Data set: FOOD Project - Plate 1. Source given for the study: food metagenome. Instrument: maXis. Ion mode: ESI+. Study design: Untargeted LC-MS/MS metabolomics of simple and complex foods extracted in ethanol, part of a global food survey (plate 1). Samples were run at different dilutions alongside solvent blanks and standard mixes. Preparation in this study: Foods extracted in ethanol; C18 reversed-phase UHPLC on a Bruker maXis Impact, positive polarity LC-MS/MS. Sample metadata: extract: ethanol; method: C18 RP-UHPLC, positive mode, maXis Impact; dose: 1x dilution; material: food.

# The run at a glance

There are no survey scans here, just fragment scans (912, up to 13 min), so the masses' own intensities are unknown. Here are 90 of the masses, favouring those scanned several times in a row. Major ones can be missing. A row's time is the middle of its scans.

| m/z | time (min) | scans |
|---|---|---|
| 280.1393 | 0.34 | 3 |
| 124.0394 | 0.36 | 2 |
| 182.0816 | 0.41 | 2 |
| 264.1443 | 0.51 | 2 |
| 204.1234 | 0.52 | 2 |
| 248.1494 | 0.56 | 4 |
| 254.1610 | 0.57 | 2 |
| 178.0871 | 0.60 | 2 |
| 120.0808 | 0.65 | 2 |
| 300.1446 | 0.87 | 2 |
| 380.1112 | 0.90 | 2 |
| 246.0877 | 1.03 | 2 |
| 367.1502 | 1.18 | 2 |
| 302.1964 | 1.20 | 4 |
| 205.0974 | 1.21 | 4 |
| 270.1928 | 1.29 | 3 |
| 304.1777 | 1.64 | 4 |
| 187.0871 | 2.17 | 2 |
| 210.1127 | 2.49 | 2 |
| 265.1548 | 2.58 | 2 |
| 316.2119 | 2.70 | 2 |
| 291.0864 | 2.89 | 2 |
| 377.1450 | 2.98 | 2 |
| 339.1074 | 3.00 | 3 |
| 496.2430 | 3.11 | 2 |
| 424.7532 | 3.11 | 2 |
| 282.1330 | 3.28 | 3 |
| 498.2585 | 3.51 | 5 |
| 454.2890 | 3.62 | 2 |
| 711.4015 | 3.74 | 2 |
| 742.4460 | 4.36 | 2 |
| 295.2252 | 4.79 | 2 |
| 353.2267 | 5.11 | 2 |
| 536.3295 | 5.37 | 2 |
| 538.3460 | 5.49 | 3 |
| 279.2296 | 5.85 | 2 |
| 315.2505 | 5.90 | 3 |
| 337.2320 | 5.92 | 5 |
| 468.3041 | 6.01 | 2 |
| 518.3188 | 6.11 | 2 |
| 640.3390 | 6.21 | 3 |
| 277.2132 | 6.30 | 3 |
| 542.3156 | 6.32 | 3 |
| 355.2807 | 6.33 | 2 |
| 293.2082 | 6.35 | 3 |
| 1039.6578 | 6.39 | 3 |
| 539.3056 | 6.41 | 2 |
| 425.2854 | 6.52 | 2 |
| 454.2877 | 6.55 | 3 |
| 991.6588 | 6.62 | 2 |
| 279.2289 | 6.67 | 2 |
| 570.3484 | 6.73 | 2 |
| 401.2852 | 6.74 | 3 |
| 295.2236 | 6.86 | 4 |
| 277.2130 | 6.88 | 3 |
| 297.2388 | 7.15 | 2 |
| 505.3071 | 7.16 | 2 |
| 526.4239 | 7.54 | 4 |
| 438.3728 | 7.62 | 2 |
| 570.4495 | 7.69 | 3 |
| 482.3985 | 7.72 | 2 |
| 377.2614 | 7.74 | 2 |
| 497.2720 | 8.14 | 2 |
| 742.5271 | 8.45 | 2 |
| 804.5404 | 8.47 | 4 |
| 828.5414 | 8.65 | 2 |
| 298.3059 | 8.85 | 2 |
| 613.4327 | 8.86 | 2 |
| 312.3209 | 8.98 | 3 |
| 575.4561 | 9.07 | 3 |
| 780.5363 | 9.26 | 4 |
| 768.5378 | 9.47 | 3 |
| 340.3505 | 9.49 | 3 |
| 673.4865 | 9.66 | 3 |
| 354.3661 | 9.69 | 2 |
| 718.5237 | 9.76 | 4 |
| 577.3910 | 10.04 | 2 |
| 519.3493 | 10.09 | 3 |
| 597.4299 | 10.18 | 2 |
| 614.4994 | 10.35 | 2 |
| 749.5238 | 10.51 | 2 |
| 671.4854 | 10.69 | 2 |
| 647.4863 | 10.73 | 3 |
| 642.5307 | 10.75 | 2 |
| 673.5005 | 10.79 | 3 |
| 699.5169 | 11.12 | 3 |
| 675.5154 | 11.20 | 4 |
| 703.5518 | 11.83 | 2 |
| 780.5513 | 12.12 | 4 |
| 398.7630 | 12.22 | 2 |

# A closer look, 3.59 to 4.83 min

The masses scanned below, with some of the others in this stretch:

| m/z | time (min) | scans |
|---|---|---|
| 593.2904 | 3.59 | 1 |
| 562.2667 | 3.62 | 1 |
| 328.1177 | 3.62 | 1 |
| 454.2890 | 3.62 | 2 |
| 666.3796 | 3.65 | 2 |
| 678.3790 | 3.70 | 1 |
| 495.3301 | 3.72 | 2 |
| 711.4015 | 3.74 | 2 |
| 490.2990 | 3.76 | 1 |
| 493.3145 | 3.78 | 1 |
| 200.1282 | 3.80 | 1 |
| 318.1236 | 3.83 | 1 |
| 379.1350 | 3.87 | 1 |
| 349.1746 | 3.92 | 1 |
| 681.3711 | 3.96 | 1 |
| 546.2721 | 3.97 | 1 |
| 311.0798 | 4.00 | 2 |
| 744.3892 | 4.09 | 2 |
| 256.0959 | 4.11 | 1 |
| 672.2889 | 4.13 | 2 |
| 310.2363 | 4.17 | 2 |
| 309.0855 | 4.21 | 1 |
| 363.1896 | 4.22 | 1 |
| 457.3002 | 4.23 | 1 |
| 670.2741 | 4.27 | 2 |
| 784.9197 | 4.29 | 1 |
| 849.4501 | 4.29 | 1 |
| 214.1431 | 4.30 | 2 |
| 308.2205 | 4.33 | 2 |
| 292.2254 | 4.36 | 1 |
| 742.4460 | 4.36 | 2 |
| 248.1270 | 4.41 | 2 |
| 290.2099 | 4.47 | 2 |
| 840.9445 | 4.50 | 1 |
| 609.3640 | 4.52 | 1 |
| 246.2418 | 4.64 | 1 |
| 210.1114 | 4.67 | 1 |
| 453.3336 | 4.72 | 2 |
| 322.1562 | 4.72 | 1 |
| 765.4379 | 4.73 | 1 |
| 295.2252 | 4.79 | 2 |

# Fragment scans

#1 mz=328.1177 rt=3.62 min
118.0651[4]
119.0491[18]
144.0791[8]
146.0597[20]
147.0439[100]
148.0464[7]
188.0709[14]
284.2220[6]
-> Tentatively N-Coumaroyltyrosine, O=C(C=Cc1ccc(O)cc1)NC(Cc1ccc(O)cc1)C(=O)O or a related isomer (C18H17NO5, [M+H]+).
Peaks:
m/z 188.0709 C11H10NO2+
m/z 147.0439 C9H7O2+
m/z 146.0597 C9H8NO+
m/z 144.0791 C10H10N+
m/z 119.0491 C8H7O+
m/z 118.0651 C8H8N+
Ranked candidates:
N-Coumaroyltyrosine, O=C(C=Cc1ccc(O)cc1)NC(Cc1ccc(O)cc1)C(=O)O as [M+H]+, p=0.21
O=C(O)C=Cc1ccc(OC(=O)C=Cc2ccc(O)cc2)cc1 as [M+NH4]+, p=0.08
COC(=Cc1ccc(O)c(O)c1)NC(=O)C=Cc1ccc(O)cc1 as [M+H]+, p=0.03
none of these, p=0.68

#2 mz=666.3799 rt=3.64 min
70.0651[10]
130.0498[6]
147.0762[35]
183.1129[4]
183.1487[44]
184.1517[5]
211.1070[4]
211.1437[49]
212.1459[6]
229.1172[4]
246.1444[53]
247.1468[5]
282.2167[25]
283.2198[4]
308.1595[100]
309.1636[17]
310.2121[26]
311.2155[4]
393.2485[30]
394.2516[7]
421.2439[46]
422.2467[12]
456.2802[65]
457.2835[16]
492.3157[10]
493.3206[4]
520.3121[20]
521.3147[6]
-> Ion C31H52N7O9+, likely [M+H]+ of C31H51N7O9; structure open. Likely class: Polypeptides.
Peaks:
m/z 282.2167 C15H28N3O2+
m/z 211.1437 C11H19N2O2+
m/z 211.1070 C10H15N2O3+
m/z 183.1487 C10H19N2O+
m/z 183.1129 C9H15N2O2+
m/z 147.0762 C5H11N2O3+
m/z 130.0498 C5H8NO3+
m/z 70.0651 C4H8N+

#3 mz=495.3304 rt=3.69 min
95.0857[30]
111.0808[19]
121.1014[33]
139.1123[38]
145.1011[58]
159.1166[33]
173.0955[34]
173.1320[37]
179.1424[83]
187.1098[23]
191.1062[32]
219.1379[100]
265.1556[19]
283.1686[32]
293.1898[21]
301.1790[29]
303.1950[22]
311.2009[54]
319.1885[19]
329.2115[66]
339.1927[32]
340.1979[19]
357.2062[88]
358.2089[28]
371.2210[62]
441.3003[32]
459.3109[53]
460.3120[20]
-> Tentatively CC(CC(O)C(C)(O)C1CCC2(O)C3=C(CCC12C)C1(C)CC(O)C(O)CC1C(=O)C3)C(C)(C)O (C28H46O7, [M+H]+). Likely class: Steroids and steroid derivatives.
Peaks:
m/z 459.3109 C28H43O5+ (loss of 2 H2O)
m/z 441.3003 C28H41O4+ (loss of 3 H2O)
m/z 319.1885 C19H27O4+
m/z 303.1950 C19H27O3+
m/z 265.1556 C19H21O+
m/z 219.1379 C14H19O2+
m/z 191.1062 C12H15O2+
m/z 187.1098 C13H15O+
m/z 179.1424 C12H19O+
m/z 173.1320 C13H17+
m/z 173.0955 C12H13O+
m/z 159.1166 C12H15+
m/z 145.1011 C11H13+
m/z 139.1123 C9H15O+
m/z 121.1014 C9H13+
m/z 111.0808 C7H11O+
m/z 95.0857 C7H11+
Ranked candidates for C28H46O7 [M+H]+:
CC(CC(O)C(C)(O)C1CCC2(O)C3=C(CCC12C)C1(C)CC(O)C(O)CC1C(=O)C3)C(C)(C)O, p=0.56
Panuosterone, CC(C)C(C)(O)CC(O)C(C)(O)C1CCC2(O)C3=CC(=O)C4CC(O)C(O)CC4(C)C3CCC12C, p=0.20
makisterone B, CC(CO)C(C)CC(O)C(C)(O)C1CCC2(O)C3=CC(=O)C4CC(O)C(O)CC4(C)C3CCC12C, p=0.09
CC(CO)CC(C)C(O)C(C)(O)C1CCC2(O)C3=CC(=O)C4CC(O)C(O)CC4(C)C3CCC12C, p=0.04
none of these, p=0.11

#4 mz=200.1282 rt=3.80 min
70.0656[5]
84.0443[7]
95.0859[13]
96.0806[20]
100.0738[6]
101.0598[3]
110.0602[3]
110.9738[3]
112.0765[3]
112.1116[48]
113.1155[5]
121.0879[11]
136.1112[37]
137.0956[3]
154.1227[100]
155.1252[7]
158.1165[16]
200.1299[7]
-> Ion C10H18NO3+, likely [M+H]+ of C10H17NO3; structure open. Likely class: Carboxylic acids and derivatives.
Peaks:
m/z 158.1165 C8H16NO2+ (loss of C2H2O)
m/z 154.1227 C9H16NO+ (loss of CH2O2)
m/z 136.1112 C9H14N+ (loss of CH2O2 + H2O)
m/z 112.1116 C7H14N+ (loss of C3H4O3)
m/z 100.0738 C5H10NO+
m/z 96.0806 C6H10N+
m/z 95.0859 C7H11+
m/z 84.0443 C4H6NO+
m/z 70.0656 C4H8N+
Ranked candidates for C10H17NO3 [M+H]+:
3-methyl-2-[[(Z)-4-oxopent-2-en-2-yl]amino]butanoic acid, CC(=O)C=C(C)NC(C(=O)O)C(C)C, p=0.45
none of these, p=0.55

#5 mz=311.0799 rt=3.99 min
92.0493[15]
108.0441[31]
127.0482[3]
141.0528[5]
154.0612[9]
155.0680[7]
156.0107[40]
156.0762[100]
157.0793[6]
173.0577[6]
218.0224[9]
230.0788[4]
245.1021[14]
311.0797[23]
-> Tentatively Sulfadimethoxine, COc1cc(NS(=O)(=O)c2ccc(N)cc2)nc(OC)n1 (C12H14N4O4S, [M+H]+). A better scan would help confirm this.
Peaks:
m/z 311.0797 C12H15N4O4S+ (precursor)
m/z 245.1021 C12H13N4O2+ (loss of H2O2S)
m/z 218.0224 C6H8N3O4S+ (loss of C6H7N)
m/z 156.0762 C6H10N3O2+
m/z 156.0107 C6H6NO2S+
m/z 154.0612 C6H8N3O2+
m/z 108.0441 C6H6NO+
m/z 92.0493 C6H6N+
Ranked candidates for C12H14N4O4S [M+H]+:
Sulfadimethoxine, COc1cc(NS(=O)(=O)c2ccc(N)cc2)nc(OC)n1, p=0.60
Sulfadoxine, COc1ncnc(NS(=O)(=O)c2ccc(N)cc2)c1OC, p=0.06
sulphamoprine, COc1cc(OC)nc(NS(=O)(=O)c2ccc(N)cc2)n1, p=0.05
none of these, p=0.29

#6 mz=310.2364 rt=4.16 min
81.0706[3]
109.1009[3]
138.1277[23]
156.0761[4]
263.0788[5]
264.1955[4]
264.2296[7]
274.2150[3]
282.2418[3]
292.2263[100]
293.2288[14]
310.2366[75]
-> Composition C18H32NO3+; not identified further.
Peaks:
m/z 310.2366 C18H32NO3+ (precursor)
m/z 292.2263 C18H30NO2+ (loss of H2O)
m/z 264.2296 C17H30NO+ (loss of CH2O2)
m/z 264.1955 C16H26NO2+ (loss of C2H6O)
m/z 138.1277 C9H16N+

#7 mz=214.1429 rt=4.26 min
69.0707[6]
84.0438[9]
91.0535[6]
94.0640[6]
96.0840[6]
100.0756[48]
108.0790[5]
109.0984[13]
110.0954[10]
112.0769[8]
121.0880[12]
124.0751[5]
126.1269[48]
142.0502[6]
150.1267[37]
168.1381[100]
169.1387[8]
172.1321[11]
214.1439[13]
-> Ion C11H20NO3+, likely [M+H]+ of C11H19NO3; structure open. Likely class: Carboxylic acids and derivatives.
Peaks:
m/z 214.1439 C11H20NO3+ (precursor)
m/z 172.1321 C9H18NO2+ (loss of C2H2O)
m/z 168.1381 C10H18NO+ (loss of CH2O2)
m/z 150.1267 C10H16N+ (loss of CH2O2 + H2O)
m/z 142.0502 C6H8NO3+ (loss of C5H12)
m/z 126.1269 C8H16N+ (loss of C3H4O3)
m/z 124.0751 C7H10NO+ (loss of C4H10O2)
m/z 112.0769 C6H10NO+
m/z 110.0954 C7H12N+
m/z 108.0790 C7H10N+
m/z 100.0756 C5H10NO+
m/z 94.0640 C6H8N+
m/z 91.0535 C7H7+
m/z 84.0438 C4H6NO+
m/z 69.0707 C5H9+
Ranked candidates for C11H19NO3 [M+H]+:
4-methyl-2-[[(Z)-4-oxopent-2-en-2-yl]amino]pentanoic acid, CC(=O)C=C(C)NC(CC(C)C)C(=O)O, p=0.15
CCC(C)C(NC(C)=CC(C)=O)C(=O)O (in silico), p=0.09
none of these, p=0.76

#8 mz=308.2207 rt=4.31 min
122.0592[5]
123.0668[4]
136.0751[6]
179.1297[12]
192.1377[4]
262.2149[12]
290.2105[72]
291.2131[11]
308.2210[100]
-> Ion C18H30NO3+, likely [M+H]+ of C18H29NO3; structure open.
Peaks:
m/z 308.2210 C18H30NO3+ (precursor)
m/z 290.2105 C18H28NO2+ (loss of H2O)
m/z 262.2149 C17H28NO+ (loss of CH2O2)
m/z 192.1377 C12H18NO+
m/z 136.0751 C8H10NO+
m/z 122.0592 C7H8NO+
Ranked candidates for C18H29NO3 [M+H]+:
1-hydroxy-12-(5-hydroxy-6-methylpyridin-2-yl)dodecan-6-one, Cc1nc(CCCCCCC(=O)CCCCCO)ccc1O, p=0.07
CCCCCc1nc(CCCCCCCC(=O)O)ccc1O (in silico), p=0.06
none of these, p=0.87

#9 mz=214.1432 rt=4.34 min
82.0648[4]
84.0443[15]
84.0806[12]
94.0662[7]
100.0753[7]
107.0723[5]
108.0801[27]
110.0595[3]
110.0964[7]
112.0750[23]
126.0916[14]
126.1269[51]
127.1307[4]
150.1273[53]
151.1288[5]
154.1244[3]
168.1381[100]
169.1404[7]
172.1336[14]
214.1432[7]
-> Tentatively 4-methyl-2-[[(Z)-4-oxopent-2-en-2-yl]amino]pentanoic acid, CC(=O)C=C(C)NC(CC(C)C)C(=O)O or a related isomer (C11H19NO3, [M+H]+). Likely class: Carboxylic acids and derivatives.
Peaks:
m/z 214.1432 C11H20NO3+ (precursor)
m/z 172.1336 C9H18NO2+ (loss of C2H2O)
m/z 168.1381 C10H18NO+ (loss of CH2O2)
m/z 150.1273 C10H16N+ (loss of CH2O2 + H2O)
m/z 126.1269 C8H16N+ (loss of C3H4O3)
m/z 126.0916 C7H12NO+ (loss of C4H8O2)
m/z 112.0750 C6H10NO+
m/z 110.0964 C7H12N+
m/z 108.0801 C7H10N+
m/z 100.0753 C5H10NO+
m/z 94.0662 C6H8N+
m/z 84.0806 C5H10N+
m/z 84.0443 C4H6NO+
m/z 82.0648 C5H8N+

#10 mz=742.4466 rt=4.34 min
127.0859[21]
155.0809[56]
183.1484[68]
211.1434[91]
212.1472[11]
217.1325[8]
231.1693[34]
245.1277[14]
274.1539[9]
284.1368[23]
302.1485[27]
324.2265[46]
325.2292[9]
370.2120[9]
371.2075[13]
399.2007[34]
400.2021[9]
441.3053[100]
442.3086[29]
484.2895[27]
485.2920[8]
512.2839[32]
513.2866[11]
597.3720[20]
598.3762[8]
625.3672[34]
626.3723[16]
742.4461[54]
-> Tentatively CCC(C)C(NC(=O)C1CCCN1C(=O)C(Cc1ccccc1)NC(=O)C1CCCN1C(=O)CN)C(=O)NC(CC(C)C)C(=O)NC(C(=O)O)C(C)C or a related isomer (C38H59N7O8, [M+H]+). Likely class: Polypeptides.
Peaks:
m/z 742.4461 C38H60N7O8+ (precursor)
m/z 302.1485 C16H20N3O3+
m/z 274.1539 C15H20N3O2+
m/z 245.1277 C14H17N2O2+
m/z 231.1693 C11H23N2O3+
m/z 217.1325 C13H17N2O+
m/z 211.1434 C11H19N2O2+
m/z 183.1484 C10H19N2O+
m/z 155.0809 C7H11N2O2+
m/z 127.0859 C6H11N2O+

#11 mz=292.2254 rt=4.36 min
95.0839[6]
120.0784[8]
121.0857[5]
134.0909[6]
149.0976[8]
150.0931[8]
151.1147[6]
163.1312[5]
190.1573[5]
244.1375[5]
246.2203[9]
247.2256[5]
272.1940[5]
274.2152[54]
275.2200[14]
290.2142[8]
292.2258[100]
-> Ion C18H30NO2+, likely [M+H]+ of C18H29NO2; structure open.

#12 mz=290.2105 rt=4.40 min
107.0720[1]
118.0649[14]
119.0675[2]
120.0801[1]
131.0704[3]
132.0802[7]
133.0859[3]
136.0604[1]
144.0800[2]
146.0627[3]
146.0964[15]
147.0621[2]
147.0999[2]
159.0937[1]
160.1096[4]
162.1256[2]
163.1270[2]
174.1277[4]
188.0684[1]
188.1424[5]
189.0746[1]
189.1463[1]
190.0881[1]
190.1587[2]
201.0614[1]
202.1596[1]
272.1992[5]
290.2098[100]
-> Ion C18H28NO2+, likely [M+H]+ of C18H27NO2; structure open.
Peaks:
m/z 290.2098 C18H28NO2+ (precursor)
m/z 272.1992 C18H26NO+ (loss of H2O)
m/z 202.1596 C14H20N+ (loss of C4H8O2)
m/z 190.1587 C13H20N+
m/z 188.1424 C13H18N+
m/z 174.1277 C12H16N+
m/z 162.1256 C11H16N+
m/z 146.0964 C10H12N+
m/z 144.0800 C10H10N+
m/z 132.0802 C9H10N+
m/z 120.0801 C8H10N+
m/z 118.0649 C8H8N+

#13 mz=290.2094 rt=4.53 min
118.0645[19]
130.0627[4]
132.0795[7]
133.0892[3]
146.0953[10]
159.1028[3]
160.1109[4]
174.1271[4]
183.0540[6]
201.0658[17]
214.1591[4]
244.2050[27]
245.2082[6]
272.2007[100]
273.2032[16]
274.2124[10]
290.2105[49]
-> Tentative composition C18H28NO2+.
Peaks:
m/z 290.2105 C18H28NO2+ (precursor)
m/z 272.2007 C18H26NO+ (loss of H2O)
m/z 244.2050 C17H26N+ (loss of CH2O2)
m/z 174.1271 C12H16N+
m/z 146.0953 C10H12N+
m/z 132.0795 C9H10N+
m/z 118.0645 C8H8N+

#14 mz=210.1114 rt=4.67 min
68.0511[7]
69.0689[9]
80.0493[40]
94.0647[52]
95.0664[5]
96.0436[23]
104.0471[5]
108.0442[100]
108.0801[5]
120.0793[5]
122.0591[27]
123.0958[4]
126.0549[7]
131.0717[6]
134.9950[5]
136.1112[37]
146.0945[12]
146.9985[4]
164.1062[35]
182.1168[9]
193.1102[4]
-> Ion C11H16NO3+, likely [M+H]+ of C11H15NO3; structure open. Likely class: Carboxylic acids and derivatives.
Peaks:
m/z 182.1168 C10H16NO2+ (loss of CO)
m/z 164.1062 C10H14NO+ (loss of CH2O2)
m/z 146.0945 C10H12N+ (loss of CH2O2 + H2O)
m/z 136.1112 C9H14N+ (loss of C2H2O3)
m/z 126.0549 C6H8NO2+ (loss of C5H8O)
m/z 122.0591 C7H8NO+ (loss of C4H8O2)
m/z 120.0793 C8H10N+ (loss of C3H6O3)
m/z 108.0801 C7H10N+
m/z 108.0442 C6H6NO+
m/z 96.0436 C5H6NO+
m/z 94.0647 C6H8N+
m/z 80.0493 C5H6N+
m/z 69.0689 C5H9+
m/z 68.0511 C4H6N+
Ranked candidates for C11H15NO3 [M+H]+:
2-(2-formylpyrrol-1-yl)-4-methylpentanoic acid, CC(C)CC(C(=O)O)n1cccc1C=O, p=0.24
2-(2-formylpyrrol-1-yl)-3-methylpentanoic acid, CCC(C)C(C(=O)O)n1cccc1C=O, p=0.15
6-(5-formyl-1H-pyrrol-2-yl)hexanoic acid, O=Cc1ccc(CCCCCC(=O)O)[nH]1, p=0.05
none of these, p=0.56

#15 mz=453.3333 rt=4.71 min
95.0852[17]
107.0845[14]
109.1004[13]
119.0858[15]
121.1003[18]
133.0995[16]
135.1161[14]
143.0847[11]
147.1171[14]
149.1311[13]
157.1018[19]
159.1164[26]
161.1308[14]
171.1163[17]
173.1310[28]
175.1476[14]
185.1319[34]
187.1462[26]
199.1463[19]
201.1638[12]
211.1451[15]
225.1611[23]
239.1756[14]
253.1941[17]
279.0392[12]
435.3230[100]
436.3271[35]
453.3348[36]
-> Composition C30H45O3+; not identified further.
Peaks:
m/z 453.3348 C30H45O3+ (precursor)
m/z 435.3230 C30H43O2+ (loss of H2O)
m/z 253.1941 C19H25+
m/z 225.1611 C17H21+
m/z 211.1451 C16H19+
m/z 201.1638 C15H21+
m/z 199.1463 C15H19+
m/z 187.1462 C14H19+
m/z 185.1319 C14H17+
m/z 175.1476 C13H19+
m/z 173.1310 C13H17+
m/z 171.1163 C13H15+
m/z 161.1308 C12H17+
m/z 159.1164 C12H15+
m/z 157.1018 C12H13+
m/z 149.1311 C11H17+
m/z 147.1171 C11H15+
m/z 143.0847 C11H11+
m/z 135.1161 C10H15+
m/z 133.0995 C10H13+
m/z 121.1003 C9H13+
m/z 119.0858 C9H11+
m/z 109.1004 C8H13+
m/z 107.0845 C8H11+
m/z 95.0852 C7H11+

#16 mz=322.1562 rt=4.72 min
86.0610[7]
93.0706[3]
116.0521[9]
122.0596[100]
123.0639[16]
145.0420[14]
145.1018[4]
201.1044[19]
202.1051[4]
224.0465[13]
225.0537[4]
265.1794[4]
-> Ion C16H24N3O2S+, likely [M+H]+ of C16H23N3O2S; structure open.
Peaks:
m/z 224.0465 C9H10N3O2S+ (loss of C7H14)
m/z 201.1044 C9H17N2OS+
m/z 145.0420 C5H9N2OS+
m/z 122.0596 C7H8NO+
m/z 116.0521 C5H10NS+
m/z 86.0610 C4H8NO+
Ranked candidates for C16H23N3O2S [M+H]+:
CC(C)N1C(=O)N(c2ccc(O)cc2)CSC1=NC(C)(C)C, p=0.28
CC(C)N1C(=O)N(c2cccc(O)c2)CSC1=NC(C)(C)C (in silico), p=0.08
none of these, p=0.64

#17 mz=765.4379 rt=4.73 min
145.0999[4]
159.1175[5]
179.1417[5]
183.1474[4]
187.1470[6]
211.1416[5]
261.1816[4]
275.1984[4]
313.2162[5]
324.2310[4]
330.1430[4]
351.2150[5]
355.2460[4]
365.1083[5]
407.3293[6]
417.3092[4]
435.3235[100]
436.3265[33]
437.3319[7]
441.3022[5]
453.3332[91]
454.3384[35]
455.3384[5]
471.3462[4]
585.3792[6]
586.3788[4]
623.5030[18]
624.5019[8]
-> Composition C41H65O13+; not identified further.
Peaks:
m/z 585.3792 C35H53O7+
m/z 453.3332 C30H45O3+
m/z 435.3235 C30H43O2+
m/z 407.3293 C29H43O+
m/z 365.1083 C14H21O11+
m/z 355.2460 C20H35O5+
m/z 351.2150 C20H31O5+
m/z 313.2162 C21H29O2+
m/z 261.1816 C17H25O2+
m/z 187.1470 C14H19+
m/z 179.1417 C12H19O+
m/z 159.1175 C12H15+

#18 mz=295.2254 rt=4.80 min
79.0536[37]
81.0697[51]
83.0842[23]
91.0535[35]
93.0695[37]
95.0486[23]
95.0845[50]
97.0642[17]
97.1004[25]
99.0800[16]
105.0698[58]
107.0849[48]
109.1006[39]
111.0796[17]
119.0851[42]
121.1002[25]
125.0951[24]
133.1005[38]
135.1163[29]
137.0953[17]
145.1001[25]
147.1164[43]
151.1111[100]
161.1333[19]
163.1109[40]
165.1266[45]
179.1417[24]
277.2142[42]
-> Tentative composition C18H31O3+.
Peaks:
m/z 277.2142 C18H29O2+ (loss of H2O)
m/z 179.1417 C12H19O+
m/z 165.1266 C11H17O+
m/z 163.1109 C11H15O+
m/z 161.1333 C12H17+
m/z 151.1111 C10H15O+
m/z 147.1164 C11H15+
m/z 145.1001 C11H13+
m/z 137.0953 C9H13O+
m/z 135.1163 C10H15+
m/z 133.1005 C10H13+
m/z 125.0951 C8H13O+
m/z 121.1002 C9H13+
m/z 119.0851 C9H11+
m/z 111.0796 C7H11O+
m/z 109.1006 C8H13+
m/z 107.0849 C8H11+
m/z 105.0698 C8H9+
m/z 99.0800 C6H11O+
m/z 97.1004 C7H13+
m/z 97.0642 C6H9O+
m/z 95.0845 C7H11+
m/z 95.0486 C6H7O+
m/z 93.0695 C7H9+
m/z 91.0535 C7H7+
m/z 83.0842 C6H11+
m/z 81.0697 C6H9+
m/z 79.0536 C6H7+

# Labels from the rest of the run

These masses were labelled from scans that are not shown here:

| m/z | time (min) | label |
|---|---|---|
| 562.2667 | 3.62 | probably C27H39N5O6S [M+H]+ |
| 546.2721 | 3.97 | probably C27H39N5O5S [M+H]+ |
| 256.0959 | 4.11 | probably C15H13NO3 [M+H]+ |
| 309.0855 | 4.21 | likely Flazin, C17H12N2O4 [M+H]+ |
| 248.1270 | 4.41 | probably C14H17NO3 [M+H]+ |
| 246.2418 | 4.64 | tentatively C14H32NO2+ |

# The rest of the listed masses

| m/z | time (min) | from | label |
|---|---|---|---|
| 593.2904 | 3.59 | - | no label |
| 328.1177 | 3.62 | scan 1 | tentatively N-Coumaroyltyrosine or an isomer, C18H17NO5 [M+H]+ |
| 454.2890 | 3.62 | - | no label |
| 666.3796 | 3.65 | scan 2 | probably C31H51N7O9 [M+H]+ |
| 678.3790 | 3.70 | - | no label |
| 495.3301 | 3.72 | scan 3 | tentatively CC(CC(O)C(C)(O)C1CCC2(O)C3=C(CCC12C)C1(C)CC(O)C(O)CC1C(=O)C3)C(C)(C)O, C28H46O7 [M+H]+ |
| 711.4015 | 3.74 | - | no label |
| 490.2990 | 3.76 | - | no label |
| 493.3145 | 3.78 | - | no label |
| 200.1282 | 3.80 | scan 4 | probably C10H17NO3 [M+H]+ |
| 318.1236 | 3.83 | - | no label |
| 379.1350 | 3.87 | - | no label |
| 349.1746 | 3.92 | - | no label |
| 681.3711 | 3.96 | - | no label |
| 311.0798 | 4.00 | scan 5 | tentatively Sulfadimethoxine, C12H14N4O4S [M+H]+, often an added standard |
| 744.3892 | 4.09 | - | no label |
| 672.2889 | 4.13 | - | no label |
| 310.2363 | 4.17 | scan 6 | C18H32NO3+ |
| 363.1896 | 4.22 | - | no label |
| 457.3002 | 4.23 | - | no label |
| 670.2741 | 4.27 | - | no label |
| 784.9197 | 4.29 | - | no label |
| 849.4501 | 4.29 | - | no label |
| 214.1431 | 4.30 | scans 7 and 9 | tentatively 4-methyl-2-[[(Z)-4-oxopent-2-en-2-yl]amino]pentanoic acid or an isomer, C11H19NO3 [M+H]+ |
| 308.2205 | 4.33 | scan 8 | probably C18H29NO3 [M+H]+ |
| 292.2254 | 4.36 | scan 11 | probably C18H29NO2 [M+H]+ |
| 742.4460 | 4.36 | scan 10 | tentatively CCC(C)C(NC(=O)C1CCCN1C(=O)C(Cc1ccccc1)NC(=O)C1CCCN1C(=O)CN)C(=O)NC(CC(C)C)C(=O)NC(C(=O)O)C(C)C or an isomer, C38H59N7O8 [M+H]+ |
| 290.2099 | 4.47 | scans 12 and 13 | probably C18H27NO2 [M+H]+ |
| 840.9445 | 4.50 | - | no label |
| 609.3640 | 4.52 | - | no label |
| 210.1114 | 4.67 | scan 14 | probably C11H15NO3 [M+H]+ |
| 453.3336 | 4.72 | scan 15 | C30H45O3+ |
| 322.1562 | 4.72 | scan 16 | probably C16H23N3O2S [M+H]+ |
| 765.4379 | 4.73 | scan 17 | C41H65O13+ |
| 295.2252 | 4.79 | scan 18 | tentatively C18H31O3+ |